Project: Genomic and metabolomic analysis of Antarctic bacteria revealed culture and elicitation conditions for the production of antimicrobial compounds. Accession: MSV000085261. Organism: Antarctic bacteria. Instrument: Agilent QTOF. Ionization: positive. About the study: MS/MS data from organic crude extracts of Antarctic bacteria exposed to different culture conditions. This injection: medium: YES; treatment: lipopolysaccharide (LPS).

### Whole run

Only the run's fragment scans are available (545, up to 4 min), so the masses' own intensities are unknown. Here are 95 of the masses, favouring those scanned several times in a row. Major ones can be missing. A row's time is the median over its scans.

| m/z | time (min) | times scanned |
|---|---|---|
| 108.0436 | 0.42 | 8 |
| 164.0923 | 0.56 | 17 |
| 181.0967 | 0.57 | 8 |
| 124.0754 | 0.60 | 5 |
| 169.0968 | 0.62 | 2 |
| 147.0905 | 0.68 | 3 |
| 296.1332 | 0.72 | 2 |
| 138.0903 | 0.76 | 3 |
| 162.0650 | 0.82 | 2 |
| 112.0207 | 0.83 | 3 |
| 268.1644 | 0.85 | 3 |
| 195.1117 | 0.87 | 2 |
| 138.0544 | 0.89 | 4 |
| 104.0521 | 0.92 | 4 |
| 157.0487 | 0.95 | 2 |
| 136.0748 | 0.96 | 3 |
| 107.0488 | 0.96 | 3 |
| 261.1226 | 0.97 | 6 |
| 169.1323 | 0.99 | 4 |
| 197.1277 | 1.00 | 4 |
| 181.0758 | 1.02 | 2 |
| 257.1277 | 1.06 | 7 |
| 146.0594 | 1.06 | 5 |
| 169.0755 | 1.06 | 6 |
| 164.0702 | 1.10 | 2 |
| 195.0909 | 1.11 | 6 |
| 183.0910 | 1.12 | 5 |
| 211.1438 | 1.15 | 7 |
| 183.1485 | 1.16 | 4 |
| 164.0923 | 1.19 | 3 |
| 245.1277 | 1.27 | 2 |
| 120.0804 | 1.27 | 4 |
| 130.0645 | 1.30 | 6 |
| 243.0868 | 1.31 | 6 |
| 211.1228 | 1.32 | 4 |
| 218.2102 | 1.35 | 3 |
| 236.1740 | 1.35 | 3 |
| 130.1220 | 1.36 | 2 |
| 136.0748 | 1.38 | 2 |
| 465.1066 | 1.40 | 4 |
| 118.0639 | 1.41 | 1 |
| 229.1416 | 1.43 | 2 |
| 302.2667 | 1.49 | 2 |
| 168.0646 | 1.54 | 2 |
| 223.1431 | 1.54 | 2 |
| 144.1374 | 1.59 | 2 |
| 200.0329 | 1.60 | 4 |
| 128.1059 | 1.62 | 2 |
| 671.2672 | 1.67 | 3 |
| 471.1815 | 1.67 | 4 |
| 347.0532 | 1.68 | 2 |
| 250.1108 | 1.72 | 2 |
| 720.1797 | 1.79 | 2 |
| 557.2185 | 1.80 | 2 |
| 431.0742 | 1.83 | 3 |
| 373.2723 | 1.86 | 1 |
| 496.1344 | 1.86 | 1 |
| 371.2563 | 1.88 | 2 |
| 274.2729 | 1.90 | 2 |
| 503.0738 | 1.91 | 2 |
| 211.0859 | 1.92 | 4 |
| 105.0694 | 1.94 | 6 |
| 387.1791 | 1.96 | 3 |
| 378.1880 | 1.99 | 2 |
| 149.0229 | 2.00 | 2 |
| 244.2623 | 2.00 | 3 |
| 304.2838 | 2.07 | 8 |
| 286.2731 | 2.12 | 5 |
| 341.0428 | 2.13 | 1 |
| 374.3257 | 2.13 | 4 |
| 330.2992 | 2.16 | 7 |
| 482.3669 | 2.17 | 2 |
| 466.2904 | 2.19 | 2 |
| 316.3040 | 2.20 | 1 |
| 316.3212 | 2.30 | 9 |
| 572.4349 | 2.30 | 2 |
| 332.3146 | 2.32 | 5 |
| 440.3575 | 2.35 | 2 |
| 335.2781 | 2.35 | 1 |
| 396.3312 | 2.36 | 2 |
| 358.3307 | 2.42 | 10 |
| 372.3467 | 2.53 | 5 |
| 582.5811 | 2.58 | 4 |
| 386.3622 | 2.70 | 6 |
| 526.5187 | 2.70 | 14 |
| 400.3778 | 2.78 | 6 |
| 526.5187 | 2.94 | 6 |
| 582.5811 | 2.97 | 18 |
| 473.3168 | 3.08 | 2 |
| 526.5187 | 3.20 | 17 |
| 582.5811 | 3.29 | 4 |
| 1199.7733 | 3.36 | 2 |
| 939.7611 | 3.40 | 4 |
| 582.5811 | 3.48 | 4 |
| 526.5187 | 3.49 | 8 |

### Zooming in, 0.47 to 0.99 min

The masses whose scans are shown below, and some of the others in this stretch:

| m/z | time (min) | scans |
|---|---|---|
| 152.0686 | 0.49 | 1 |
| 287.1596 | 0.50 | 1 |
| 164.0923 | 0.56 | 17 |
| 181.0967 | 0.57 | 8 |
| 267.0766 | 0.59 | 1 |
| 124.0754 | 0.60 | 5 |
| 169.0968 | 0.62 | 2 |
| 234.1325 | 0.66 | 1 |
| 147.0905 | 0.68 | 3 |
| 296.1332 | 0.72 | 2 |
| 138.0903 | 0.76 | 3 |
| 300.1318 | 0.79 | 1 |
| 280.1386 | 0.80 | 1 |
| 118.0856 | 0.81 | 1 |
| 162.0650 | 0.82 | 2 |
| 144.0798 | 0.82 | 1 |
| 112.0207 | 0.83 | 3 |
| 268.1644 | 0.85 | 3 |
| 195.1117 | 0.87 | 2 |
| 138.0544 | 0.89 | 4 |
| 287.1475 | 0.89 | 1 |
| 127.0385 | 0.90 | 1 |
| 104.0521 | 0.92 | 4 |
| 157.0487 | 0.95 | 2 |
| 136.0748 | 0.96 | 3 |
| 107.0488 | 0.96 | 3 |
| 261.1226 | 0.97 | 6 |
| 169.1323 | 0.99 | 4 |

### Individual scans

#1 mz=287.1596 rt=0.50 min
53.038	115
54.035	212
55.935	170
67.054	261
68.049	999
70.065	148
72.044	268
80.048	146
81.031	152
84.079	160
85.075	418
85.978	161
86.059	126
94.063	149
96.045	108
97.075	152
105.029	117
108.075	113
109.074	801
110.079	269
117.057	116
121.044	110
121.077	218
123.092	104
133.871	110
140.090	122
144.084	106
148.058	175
Small ions: 85.075 C4H9N2+, 72.044 C3H6NO+, 70.065 C4H8N+, 68.049 C4H6N+, 54.035 C3H4N+. No formula scored well. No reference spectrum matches.

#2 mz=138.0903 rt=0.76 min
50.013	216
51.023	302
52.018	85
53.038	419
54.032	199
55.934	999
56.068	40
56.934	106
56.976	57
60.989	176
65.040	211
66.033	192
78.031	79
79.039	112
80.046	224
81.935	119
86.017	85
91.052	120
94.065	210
C8H12NO+; most likely C8H11NO as [M+H]+. No structure assigned. Some main peaks are unassigned, so the spectrum may be mixed.

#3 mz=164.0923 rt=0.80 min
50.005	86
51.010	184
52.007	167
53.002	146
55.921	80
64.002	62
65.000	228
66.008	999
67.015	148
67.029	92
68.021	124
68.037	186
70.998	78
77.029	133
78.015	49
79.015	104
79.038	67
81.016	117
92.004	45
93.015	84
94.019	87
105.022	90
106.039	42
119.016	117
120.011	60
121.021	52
Fragments: 106.039 C5H4N3+, 67.029 C3H3N2+. Tentative composition C7H10N5+.

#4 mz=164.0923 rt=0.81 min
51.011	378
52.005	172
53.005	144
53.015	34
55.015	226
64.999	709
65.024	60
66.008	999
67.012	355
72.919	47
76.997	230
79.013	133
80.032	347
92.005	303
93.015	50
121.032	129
C7H10N5+; most likely C7H9N5 as [M+H]+. No structure assigned. Some main peaks are unassigned, so the spectrum may be mixed.

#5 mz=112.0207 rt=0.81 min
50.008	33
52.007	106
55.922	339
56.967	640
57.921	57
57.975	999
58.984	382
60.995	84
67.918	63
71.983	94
Reads as inorganic or metal-containing ion. A better scan would help confirm this.

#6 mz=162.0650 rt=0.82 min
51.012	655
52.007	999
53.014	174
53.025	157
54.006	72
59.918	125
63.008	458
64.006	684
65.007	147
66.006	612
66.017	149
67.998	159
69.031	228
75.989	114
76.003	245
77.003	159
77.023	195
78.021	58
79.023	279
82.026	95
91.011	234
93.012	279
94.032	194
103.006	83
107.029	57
Ion formula C8H8N3O+; adduct and structure open. A better scan would help confirm this. Some main peaks are unassigned, so the spectrum may be mixed.

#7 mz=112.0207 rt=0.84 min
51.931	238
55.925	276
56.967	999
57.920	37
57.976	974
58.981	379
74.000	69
Reads as inorganic or metal-containing ion. A better scan would help confirm this.

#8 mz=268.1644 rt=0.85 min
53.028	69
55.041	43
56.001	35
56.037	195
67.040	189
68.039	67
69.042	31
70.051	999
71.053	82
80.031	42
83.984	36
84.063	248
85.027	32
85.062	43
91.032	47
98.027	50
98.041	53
Tentative composition C13H22N3O3+. A better scan would help confirm this.

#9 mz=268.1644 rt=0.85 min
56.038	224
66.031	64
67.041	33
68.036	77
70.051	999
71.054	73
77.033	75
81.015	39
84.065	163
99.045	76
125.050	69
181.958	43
Tentative composition C13H22N3O3+. A better scan would help confirm this.

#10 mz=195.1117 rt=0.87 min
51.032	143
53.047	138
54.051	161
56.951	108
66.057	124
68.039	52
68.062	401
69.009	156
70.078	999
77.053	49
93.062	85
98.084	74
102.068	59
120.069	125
C10H15N2O2+; most likely C10H14N2O2 as [M+H]+. No structure assigned. A better scan would help confirm this.
Chance of each structure for C10H14N2O2 [M+H]+: O=C1C2CCCN2C(=O)C2CCCN12: 0.35; other: 0.65

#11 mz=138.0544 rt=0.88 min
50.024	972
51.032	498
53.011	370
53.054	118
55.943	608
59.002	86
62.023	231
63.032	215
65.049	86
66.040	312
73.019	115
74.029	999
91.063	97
Ion formula C7H8NO2+; adduct and structure open. Some main peaks are unassigned, so the spectrum may be mixed.

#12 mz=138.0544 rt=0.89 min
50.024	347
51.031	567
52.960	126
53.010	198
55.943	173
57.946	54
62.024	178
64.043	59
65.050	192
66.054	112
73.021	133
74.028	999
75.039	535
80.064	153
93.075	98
Ion formula C7H8NO2+; adduct and structure open. Some main peaks are unassigned, so the spectrum may be mixed.

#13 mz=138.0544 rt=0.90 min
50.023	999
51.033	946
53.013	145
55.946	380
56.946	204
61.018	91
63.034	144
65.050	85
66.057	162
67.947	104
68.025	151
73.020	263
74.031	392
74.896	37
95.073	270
Ion formula C7H8NO2+; adduct and structure open. Some main peaks are unassigned, so the spectrum may be mixed.

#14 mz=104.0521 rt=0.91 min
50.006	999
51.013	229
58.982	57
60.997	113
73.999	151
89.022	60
Candidate ion formulas, none certain: C4H10NS+ 0.38. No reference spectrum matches.

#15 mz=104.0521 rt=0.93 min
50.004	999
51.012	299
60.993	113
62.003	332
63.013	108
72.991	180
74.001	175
Tentative composition C4H10NS+.

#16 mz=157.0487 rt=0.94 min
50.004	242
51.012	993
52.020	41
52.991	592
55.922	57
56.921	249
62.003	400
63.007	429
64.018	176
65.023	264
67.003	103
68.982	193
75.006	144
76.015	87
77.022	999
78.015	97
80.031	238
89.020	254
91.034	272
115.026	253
Small ions: 77.022 C2H5O3+, 75.006 C2H3O3+. No formula scored well. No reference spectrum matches.

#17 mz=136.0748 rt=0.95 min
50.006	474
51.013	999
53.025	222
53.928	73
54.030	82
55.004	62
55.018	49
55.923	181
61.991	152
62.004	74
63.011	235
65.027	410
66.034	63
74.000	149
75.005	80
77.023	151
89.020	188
Tentative composition C8H10NO+. A better scan would help confirm this. Some main peaks are unassigned, so the spectrum may be mixed.

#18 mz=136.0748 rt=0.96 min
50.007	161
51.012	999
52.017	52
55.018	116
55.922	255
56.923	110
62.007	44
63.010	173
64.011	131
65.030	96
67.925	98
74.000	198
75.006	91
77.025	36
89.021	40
Tentative composition C8H10NO+. A better scan would help confirm this. Some main peaks are unassigned, so the spectrum may be mixed.

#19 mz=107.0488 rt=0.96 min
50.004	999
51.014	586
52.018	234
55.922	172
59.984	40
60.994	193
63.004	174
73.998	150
Tentative composition C7H7O+. A better scan would help confirm this. Some main peaks are unassigned, so the spectrum may be mixed.

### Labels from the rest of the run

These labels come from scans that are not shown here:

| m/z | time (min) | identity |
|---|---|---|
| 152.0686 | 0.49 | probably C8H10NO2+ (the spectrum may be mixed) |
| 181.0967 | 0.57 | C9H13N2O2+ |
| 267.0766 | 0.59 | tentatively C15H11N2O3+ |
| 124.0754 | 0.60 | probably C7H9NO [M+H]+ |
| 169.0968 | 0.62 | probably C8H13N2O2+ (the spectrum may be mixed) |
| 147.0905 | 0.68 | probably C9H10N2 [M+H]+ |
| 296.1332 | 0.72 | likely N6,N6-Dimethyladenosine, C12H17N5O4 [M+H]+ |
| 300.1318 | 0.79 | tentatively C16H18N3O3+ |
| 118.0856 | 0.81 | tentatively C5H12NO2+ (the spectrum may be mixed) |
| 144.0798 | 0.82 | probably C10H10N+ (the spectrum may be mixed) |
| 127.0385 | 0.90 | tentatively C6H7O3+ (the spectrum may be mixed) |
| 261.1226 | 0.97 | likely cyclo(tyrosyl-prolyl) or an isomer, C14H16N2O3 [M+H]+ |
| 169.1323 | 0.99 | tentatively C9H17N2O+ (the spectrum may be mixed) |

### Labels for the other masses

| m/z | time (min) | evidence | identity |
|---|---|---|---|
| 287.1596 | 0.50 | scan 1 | unknown |
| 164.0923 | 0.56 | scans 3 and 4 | probably C7H9N5 [M+H]+ (the spectrum may be mixed) |
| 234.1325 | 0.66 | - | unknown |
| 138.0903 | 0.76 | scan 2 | probably C8H11NO [M+H]+ (the spectrum may be mixed) |
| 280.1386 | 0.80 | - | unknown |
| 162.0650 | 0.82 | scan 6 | probably C8H8N3O+ (the spectrum may be mixed) |
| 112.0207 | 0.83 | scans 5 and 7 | probably an inorganic or metal-containing ion |
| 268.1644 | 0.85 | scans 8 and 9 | tentatively C13H22N3O3+ |
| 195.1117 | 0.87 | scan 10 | probably C10H14N2O2 [M+H]+ |
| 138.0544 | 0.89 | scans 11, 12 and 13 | probably C7H8NO2+ (the spectrum may be mixed) |
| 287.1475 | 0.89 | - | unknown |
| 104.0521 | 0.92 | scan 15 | tentatively C4H10NS+ |
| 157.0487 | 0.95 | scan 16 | unknown |
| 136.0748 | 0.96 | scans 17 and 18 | tentatively C8H10NO+ (the spectrum may be mixed) |
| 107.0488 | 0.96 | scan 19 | tentatively C7H7O+ (the spectrum may be mixed) |